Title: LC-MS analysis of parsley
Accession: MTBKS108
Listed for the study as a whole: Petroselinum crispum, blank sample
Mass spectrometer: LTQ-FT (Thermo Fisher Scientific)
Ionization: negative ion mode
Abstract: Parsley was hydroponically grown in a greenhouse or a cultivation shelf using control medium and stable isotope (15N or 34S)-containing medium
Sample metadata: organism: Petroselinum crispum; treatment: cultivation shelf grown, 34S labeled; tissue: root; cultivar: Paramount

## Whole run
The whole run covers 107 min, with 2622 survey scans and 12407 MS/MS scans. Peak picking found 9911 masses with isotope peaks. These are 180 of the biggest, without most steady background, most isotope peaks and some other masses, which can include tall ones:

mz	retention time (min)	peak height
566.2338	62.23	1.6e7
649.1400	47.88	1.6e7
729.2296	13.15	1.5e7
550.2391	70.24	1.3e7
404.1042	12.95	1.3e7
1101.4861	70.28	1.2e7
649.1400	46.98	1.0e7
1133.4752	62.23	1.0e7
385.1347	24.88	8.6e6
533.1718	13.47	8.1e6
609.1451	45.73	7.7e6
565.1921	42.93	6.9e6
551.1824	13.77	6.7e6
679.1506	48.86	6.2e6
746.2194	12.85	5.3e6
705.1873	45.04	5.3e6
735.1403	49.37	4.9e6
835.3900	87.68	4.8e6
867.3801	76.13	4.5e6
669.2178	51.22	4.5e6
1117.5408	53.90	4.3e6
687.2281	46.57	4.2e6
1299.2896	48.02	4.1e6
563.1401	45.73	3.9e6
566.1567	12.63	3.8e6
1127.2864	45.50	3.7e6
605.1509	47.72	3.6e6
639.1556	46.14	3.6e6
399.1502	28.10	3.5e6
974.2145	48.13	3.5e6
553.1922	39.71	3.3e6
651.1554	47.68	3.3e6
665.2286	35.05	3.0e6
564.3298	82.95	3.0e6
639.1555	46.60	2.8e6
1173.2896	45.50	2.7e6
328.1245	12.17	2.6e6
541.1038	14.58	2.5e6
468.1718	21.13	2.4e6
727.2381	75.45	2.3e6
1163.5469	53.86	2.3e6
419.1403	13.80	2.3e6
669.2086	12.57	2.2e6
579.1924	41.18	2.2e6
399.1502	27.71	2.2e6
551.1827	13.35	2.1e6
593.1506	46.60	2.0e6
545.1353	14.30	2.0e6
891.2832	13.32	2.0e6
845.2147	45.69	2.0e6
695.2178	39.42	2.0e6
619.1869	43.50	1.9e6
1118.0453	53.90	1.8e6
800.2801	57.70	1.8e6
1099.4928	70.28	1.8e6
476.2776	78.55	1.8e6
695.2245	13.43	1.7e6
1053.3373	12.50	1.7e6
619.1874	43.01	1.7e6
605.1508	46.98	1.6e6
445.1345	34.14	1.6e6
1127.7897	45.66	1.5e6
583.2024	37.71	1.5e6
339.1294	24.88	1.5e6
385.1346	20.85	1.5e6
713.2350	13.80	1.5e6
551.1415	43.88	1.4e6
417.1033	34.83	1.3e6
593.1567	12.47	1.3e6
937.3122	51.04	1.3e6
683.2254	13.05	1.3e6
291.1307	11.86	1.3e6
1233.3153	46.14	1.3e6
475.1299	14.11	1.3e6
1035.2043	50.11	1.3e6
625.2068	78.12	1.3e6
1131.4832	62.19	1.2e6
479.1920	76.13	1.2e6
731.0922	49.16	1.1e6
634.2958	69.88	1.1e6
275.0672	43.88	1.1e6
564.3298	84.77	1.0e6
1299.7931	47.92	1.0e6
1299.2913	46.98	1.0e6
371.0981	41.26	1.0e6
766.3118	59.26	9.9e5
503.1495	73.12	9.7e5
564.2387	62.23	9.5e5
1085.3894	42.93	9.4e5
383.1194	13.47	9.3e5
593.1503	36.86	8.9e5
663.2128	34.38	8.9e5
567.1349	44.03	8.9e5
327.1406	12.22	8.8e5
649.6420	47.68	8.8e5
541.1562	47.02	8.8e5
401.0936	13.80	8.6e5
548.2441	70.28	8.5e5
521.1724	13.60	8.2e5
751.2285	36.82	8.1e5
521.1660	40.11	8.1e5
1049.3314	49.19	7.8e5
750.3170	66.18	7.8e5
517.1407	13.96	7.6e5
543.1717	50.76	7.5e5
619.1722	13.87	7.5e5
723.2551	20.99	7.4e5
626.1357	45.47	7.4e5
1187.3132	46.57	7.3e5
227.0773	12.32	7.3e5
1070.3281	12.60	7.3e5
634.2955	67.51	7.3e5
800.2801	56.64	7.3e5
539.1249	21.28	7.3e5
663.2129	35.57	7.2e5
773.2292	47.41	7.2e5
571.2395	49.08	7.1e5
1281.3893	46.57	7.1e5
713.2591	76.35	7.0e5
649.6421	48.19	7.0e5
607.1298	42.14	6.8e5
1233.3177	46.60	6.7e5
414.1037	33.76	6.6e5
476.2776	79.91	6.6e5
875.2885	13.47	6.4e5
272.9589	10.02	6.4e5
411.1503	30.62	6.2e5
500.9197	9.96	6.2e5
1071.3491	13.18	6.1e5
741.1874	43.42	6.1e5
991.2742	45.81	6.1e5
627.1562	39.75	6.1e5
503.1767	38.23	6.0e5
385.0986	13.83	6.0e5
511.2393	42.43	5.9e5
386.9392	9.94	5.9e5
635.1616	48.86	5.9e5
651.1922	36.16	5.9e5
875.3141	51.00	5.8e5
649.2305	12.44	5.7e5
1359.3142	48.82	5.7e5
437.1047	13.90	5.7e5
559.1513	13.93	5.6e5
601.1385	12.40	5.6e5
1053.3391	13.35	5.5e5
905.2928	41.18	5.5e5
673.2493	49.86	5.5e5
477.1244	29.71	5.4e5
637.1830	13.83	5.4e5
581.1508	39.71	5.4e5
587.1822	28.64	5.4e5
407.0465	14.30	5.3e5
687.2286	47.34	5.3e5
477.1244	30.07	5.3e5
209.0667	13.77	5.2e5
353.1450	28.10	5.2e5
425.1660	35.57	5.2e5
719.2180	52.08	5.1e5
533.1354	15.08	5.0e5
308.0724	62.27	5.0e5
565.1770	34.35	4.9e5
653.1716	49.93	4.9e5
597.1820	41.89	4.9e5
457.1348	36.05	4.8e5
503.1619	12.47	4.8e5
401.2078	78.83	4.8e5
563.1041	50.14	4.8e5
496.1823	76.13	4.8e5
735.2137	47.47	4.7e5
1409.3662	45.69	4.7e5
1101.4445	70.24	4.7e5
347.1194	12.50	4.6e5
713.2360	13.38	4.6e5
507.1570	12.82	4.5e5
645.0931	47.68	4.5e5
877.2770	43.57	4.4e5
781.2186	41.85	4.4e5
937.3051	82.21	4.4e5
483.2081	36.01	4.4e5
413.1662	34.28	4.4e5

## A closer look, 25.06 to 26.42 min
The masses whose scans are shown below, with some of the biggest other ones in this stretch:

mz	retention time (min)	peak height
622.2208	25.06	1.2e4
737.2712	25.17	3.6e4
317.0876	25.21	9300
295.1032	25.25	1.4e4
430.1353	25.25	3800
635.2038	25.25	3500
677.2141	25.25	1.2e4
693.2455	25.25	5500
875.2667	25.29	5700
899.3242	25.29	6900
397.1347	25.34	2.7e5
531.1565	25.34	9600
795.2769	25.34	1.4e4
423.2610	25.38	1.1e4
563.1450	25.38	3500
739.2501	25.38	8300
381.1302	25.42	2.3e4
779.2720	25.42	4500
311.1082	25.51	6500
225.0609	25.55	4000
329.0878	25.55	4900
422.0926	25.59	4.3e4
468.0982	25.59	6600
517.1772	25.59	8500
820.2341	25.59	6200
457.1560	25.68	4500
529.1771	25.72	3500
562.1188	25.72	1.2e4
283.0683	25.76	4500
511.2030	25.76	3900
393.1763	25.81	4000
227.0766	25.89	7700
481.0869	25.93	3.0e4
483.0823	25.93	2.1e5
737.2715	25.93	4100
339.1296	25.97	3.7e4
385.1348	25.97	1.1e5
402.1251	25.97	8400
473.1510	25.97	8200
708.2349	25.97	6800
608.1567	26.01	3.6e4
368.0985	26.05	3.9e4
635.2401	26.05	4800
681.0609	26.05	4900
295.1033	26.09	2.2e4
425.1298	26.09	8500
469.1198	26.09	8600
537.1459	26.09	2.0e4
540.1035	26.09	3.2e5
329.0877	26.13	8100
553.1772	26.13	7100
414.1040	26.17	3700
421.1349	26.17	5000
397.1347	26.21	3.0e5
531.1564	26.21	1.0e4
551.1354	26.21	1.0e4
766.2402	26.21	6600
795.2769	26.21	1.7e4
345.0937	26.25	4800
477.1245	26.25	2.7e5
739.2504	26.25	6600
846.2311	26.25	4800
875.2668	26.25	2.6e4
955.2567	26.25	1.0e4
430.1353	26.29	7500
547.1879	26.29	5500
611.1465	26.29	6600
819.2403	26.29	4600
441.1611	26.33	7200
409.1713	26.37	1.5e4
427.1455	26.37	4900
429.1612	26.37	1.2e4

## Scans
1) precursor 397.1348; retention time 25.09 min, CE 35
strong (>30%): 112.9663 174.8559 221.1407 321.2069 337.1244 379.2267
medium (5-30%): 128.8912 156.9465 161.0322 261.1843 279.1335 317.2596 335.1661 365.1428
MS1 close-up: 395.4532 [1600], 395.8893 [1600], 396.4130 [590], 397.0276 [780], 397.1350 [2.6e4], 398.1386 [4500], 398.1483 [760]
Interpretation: Composition C15H25O12-; not identified further. This scan alone may not settle the call. Much of the strong signal is not assigned to this ion.

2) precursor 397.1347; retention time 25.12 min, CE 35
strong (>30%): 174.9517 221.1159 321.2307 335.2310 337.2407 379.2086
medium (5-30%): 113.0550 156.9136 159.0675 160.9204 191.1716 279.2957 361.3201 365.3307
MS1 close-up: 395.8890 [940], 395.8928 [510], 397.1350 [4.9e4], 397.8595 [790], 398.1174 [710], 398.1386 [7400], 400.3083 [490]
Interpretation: Composition C15H25O12-; not identified further. This scan alone may not settle the call. Much of the strong signal is not assigned to this ion.

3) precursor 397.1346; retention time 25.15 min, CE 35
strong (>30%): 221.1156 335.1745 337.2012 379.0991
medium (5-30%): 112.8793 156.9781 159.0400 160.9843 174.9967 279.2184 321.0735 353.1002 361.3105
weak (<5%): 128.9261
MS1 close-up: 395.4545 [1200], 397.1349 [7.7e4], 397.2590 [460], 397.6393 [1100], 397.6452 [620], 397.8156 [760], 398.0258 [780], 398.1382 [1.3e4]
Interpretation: Composition C15H25O12-; not identified further. This scan alone may not settle the call. Much of the strong signal is not assigned to this ion.

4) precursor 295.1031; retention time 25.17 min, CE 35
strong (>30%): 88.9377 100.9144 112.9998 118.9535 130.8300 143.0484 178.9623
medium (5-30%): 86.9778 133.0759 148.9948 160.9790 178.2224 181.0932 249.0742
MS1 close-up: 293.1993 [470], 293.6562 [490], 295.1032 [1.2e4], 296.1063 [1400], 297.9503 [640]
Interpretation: Composition C11H19O9-; not identified further. This scan alone may not settle the call. Much of the strong signal is not assigned to this ion.

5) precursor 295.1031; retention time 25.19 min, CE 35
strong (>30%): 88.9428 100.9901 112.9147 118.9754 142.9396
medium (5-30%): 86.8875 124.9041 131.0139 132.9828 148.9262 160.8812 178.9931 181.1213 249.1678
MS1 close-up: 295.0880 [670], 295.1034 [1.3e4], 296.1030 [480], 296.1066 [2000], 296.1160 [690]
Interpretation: Composition C11H19O9-; not identified further. This scan alone may not settle the call. Much of the strong signal is not assigned to this ion.

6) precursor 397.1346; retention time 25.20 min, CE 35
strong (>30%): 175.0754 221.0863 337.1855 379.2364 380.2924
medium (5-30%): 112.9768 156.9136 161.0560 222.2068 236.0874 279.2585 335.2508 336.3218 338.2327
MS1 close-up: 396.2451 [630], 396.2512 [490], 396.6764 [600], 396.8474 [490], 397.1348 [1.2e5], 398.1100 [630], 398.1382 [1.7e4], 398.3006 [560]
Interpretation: Composition C15H25O12-; not identified further. This scan alone may not settle the call. Much of the strong signal is not assigned to this ion.

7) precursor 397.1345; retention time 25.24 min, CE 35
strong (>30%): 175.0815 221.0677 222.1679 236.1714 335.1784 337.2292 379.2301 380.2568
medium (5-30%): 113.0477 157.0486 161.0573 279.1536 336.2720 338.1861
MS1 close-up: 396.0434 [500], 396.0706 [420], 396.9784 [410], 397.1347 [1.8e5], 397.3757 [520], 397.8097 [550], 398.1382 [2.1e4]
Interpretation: Tentative composition C15H25O12-. Much of the strong signal is not assigned to this ion.

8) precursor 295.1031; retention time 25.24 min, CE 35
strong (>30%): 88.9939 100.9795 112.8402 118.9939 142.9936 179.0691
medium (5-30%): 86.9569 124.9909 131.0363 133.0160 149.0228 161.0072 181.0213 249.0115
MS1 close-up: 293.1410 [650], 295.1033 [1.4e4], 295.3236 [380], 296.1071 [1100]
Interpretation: Composition C11H19O9-; not identified further. This scan alone may not settle the call. Much of the strong signal is not assigned to this ion.

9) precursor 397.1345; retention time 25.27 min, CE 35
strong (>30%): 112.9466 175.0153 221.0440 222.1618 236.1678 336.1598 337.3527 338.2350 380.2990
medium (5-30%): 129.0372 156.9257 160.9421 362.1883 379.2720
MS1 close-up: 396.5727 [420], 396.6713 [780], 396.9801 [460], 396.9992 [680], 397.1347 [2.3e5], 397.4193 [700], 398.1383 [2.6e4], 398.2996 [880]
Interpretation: Composition C15H25O12-; not identified further. This scan alone may not settle the call. Much of the strong signal is not assigned to this ion.

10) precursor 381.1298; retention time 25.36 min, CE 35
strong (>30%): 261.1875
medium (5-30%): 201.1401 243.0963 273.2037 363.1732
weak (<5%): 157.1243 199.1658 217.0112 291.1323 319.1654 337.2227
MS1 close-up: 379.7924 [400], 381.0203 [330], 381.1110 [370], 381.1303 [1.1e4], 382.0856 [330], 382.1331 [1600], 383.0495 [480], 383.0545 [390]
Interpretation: Composition C17H21N2O8-; not identified further. This scan alone may not settle the call. Much of the strong signal is not assigned to this ion.

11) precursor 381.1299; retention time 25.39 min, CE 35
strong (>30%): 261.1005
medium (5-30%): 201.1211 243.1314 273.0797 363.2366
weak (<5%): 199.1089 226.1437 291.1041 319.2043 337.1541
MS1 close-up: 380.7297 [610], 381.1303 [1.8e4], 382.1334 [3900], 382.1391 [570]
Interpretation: Composition C17H21N2O8-; not identified further. This scan alone may not settle the call. (p = 0.93).
Peak assignments: 261.1005 = C14H15NO4-•

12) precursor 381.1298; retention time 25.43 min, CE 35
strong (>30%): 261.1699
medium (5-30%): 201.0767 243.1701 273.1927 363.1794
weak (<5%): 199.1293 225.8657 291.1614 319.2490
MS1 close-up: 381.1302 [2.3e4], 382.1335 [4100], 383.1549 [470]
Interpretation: Composition C17H21N2O8-; not identified further. This scan alone may not settle the call. Much of the strong signal is not assigned to this ion.

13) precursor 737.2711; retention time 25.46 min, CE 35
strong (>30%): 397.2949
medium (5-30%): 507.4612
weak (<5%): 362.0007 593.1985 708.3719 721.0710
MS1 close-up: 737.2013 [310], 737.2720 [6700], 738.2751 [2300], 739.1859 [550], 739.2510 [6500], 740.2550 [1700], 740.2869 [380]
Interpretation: Candidate ion formulas, none certain: C41H41N2O11- 0.18.

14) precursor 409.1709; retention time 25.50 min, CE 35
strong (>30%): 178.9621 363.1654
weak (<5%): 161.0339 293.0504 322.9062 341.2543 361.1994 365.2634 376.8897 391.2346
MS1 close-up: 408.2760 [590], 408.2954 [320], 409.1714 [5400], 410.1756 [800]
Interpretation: Composition C17H29O11-; not identified further. (p = 0.92).
Peak assignments: 363.1654 = C16H27O9-

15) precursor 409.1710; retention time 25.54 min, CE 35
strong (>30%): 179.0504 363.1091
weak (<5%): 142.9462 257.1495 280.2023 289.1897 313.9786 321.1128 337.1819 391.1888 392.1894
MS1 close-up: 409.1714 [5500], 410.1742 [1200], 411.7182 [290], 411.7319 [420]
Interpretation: Tentative composition C17H29O11-. This scan alone may not settle the call. Much of the strong signal is not assigned to this ion.

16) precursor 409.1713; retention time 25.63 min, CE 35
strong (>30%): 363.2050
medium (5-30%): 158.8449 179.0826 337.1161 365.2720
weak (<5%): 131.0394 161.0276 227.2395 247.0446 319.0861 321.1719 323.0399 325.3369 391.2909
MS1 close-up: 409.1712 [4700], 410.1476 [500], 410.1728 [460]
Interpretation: Tentative composition C17H29O11-. This scan alone may not settle the call. Much of the strong signal is not assigned to this ion.

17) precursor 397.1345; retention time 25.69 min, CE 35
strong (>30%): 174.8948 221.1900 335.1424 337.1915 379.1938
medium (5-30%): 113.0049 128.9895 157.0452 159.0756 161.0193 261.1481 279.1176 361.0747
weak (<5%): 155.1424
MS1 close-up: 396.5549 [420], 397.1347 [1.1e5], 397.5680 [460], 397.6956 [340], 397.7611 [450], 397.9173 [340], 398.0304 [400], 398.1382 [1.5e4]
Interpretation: Composition C15H25O12-; not identified further. This scan alone may not settle the call. Much of the strong signal is not assigned to this ion.

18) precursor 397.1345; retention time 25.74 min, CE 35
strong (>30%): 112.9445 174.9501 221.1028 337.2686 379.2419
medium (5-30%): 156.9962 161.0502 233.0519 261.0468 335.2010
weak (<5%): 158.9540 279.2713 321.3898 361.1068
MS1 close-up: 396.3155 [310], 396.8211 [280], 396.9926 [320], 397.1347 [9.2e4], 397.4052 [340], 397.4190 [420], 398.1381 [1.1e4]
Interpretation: Composition C15H25O12-; not identified further. This scan alone may not settle the call. Much of the strong signal is not assigned to this ion.

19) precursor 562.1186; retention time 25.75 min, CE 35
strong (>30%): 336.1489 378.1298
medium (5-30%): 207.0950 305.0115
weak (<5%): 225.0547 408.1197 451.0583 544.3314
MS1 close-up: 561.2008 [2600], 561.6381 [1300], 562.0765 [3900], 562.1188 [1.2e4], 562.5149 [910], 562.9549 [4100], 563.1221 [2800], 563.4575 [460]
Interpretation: Candidate ion formulas, none certain: C17H30N3O14P2- 0.21.

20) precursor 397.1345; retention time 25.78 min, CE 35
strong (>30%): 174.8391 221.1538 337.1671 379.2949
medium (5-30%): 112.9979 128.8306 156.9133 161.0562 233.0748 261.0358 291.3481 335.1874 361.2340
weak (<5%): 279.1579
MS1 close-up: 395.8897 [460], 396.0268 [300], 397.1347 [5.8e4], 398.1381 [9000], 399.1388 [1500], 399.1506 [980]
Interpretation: Composition C15H25O12-; not identified further. This scan alone may not settle the call. Much of the strong signal is not assigned to this ion.

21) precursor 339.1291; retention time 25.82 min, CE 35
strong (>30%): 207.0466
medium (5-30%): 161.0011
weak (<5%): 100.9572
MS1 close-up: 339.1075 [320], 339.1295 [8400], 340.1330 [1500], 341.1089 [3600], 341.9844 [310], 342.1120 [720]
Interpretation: Tentative composition C13H23O10-. This scan alone may not settle the call. Much of the strong signal is not assigned to this ion.

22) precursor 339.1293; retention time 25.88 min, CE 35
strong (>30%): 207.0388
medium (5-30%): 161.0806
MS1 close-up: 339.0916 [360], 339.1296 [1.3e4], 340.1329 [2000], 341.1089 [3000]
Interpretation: Tentative composition C13H23O10-. This scan alone may not settle the call. Much of the strong signal is not assigned to this ion.

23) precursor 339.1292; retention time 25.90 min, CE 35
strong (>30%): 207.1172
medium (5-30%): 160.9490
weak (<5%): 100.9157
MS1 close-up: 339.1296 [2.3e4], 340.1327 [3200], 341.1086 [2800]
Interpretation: Tentative composition C13H23O10-. This scan alone may not settle the call. Much of the strong signal is not assigned to this ion.

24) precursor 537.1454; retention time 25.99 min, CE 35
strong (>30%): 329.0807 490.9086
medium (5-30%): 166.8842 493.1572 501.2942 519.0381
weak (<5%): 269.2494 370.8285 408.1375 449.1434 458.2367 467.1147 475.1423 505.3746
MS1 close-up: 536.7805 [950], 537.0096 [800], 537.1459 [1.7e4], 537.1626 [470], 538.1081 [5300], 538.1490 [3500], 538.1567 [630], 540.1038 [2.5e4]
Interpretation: Tentative composition C21H29O16-. Much of the strong signal is not assigned to this ion.

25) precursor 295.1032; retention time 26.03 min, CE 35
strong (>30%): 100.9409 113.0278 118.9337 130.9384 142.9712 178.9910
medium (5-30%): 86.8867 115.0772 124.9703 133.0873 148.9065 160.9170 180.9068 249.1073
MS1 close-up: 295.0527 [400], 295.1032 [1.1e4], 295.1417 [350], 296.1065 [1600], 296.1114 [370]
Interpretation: Composition C11H19O9-; not identified further. This scan alone may not settle the call. Much of the strong signal is not assigned to this ion.

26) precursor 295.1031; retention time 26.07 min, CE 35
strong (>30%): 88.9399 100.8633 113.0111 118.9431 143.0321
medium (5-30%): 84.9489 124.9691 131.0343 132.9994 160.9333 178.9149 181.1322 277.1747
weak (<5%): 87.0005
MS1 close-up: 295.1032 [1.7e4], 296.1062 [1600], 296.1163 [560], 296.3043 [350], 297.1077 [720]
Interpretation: Composition C11H19O9-; not identified further. This scan alone may not settle the call. Much of the strong signal is not assigned to this ion.

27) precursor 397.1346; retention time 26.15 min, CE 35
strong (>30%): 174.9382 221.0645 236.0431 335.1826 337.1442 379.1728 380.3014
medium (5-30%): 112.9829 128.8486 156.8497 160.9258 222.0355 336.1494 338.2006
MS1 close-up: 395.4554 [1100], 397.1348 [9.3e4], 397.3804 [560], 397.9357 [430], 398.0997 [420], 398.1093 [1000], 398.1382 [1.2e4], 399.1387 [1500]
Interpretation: Composition C15H25O12-; not identified further. This scan alone may not settle the call. Much of the strong signal is not assigned to this ion.

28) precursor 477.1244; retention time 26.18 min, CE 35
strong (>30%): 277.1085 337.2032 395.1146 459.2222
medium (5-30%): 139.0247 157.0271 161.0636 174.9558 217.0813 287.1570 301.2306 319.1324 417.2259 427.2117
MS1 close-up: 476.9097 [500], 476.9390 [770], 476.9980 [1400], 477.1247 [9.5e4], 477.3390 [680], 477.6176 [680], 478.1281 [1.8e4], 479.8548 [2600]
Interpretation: Tentative composition C19H25O14-. This scan alone may not settle the call. Much of the strong signal is not assigned to this ion.

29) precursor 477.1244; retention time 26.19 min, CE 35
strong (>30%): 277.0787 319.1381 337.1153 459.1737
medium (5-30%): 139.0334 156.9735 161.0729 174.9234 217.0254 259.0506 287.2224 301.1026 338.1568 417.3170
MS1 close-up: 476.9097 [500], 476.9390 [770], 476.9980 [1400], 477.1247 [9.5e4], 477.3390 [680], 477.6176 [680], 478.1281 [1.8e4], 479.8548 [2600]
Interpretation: Tentative composition C19H25O14-. This scan alone may not settle the call.

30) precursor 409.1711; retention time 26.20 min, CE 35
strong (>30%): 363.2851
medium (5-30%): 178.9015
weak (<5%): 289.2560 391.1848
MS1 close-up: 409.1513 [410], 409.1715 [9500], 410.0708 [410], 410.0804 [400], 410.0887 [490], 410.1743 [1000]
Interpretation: Composition C17H29O11-; not identified further. This scan alone may not settle the call. Much of the strong signal is not assigned to this ion.

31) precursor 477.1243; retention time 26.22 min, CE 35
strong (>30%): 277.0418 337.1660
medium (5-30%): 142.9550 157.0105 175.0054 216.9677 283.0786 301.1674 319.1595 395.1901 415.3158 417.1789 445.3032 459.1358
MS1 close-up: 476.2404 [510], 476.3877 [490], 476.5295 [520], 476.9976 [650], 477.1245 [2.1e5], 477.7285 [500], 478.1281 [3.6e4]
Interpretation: Tentative composition C19H25O14-. This scan alone may not settle the call.

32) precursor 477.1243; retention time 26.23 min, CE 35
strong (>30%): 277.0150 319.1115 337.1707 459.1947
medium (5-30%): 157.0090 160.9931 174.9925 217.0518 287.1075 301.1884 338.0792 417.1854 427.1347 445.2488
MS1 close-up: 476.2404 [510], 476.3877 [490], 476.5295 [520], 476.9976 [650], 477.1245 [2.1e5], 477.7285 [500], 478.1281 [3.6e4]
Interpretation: Tentative composition C19H25O14-. This scan alone may not settle the call. Much of the strong signal is not assigned to this ion.

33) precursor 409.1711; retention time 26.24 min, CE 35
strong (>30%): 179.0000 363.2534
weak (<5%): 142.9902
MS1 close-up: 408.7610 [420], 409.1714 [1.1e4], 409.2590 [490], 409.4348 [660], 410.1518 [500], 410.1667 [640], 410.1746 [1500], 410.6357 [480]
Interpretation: Composition C17H29O11-; not identified further. This scan alone may not settle the call. Much of the strong signal is not assigned to this ion.

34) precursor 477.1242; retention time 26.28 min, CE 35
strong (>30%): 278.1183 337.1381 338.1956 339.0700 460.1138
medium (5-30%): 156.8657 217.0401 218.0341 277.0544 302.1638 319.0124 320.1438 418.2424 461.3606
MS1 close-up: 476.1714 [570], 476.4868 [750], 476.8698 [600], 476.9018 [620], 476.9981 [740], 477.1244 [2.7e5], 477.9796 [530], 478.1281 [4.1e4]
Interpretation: Tentative composition C19H25O14-. This scan alone may not settle the call. Much of the strong signal is not assigned to this ion.

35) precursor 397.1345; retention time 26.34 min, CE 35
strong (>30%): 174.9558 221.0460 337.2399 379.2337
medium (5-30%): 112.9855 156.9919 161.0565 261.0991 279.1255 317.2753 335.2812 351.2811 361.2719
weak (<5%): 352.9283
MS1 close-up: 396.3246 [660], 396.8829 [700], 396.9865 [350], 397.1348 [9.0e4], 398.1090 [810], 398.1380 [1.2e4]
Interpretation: Composition C15H25O12-; not identified further. This scan alone may not settle the call. Much of the strong signal is not assigned to this ion.

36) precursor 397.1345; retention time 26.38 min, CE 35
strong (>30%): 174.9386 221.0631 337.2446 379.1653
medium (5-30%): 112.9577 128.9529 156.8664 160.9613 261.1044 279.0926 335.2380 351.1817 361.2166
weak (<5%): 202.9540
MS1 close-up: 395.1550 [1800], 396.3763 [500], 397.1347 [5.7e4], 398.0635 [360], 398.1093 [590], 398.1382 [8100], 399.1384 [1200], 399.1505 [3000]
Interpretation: Composition C15H25O12-; not identified further. This scan alone may not settle the call. Much of the strong signal is not assigned to this ion.

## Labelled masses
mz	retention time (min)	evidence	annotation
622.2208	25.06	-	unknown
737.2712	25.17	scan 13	unknown
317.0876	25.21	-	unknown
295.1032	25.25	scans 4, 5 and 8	probably C11H19O9- (the spectrum may be mixed)
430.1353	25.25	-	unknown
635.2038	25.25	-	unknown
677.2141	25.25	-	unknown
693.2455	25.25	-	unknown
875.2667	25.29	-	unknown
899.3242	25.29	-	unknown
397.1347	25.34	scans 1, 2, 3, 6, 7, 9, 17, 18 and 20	probably C15H25O12- (the spectrum may be mixed)
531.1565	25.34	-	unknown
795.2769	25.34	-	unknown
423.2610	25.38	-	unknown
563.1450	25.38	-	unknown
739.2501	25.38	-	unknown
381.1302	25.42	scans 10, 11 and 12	probably C17H21N2O8- (the spectrum may be mixed)
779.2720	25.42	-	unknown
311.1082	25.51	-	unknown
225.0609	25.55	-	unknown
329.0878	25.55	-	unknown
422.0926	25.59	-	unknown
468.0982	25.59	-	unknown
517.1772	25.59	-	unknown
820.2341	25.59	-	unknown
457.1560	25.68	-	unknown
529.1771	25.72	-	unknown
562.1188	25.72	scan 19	unknown
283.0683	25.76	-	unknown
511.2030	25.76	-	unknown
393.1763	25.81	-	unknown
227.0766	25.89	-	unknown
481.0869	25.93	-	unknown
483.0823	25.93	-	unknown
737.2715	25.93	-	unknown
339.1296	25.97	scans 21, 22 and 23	tentatively C13H23O10- (the spectrum may be mixed), which with 385.1348 and 402.1251 fits [M-H]- of C13H24O10
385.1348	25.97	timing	probably [M+HCOO]- of the molecule that gives 339.1296 (tentatively C13H24O10)
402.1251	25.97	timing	probably [M+NO3]- of the molecule that gives 339.1296 (tentatively C13H24O10)
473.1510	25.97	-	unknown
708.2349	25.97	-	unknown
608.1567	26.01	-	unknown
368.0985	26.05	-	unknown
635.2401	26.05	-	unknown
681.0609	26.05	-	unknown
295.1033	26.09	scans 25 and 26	probably C11H19O9- (the spectrum may be mixed)
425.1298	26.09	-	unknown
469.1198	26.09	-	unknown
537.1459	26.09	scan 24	tentatively C21H29O16- (the spectrum may be mixed)
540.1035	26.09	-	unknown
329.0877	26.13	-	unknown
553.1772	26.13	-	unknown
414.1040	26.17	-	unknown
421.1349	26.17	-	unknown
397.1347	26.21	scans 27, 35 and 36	probably C15H25O12- (the spectrum may be mixed)
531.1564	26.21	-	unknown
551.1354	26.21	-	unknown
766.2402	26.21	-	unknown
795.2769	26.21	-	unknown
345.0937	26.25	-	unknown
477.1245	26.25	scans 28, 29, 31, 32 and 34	tentatively C19H25O14- (the spectrum may be mixed)
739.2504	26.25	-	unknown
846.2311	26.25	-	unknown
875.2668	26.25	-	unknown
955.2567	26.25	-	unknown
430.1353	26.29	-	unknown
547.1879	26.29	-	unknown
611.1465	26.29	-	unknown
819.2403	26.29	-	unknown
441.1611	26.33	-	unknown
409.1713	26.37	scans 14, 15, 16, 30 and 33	C17H29O11-
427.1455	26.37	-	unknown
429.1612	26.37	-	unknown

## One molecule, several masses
- At 25.97 min, 3 masses probably come from one molecule, C13H24O10: 339.1296 [M-H]-, 385.1348 [M+HCOO]- and 402.1251 [M+NO3]-.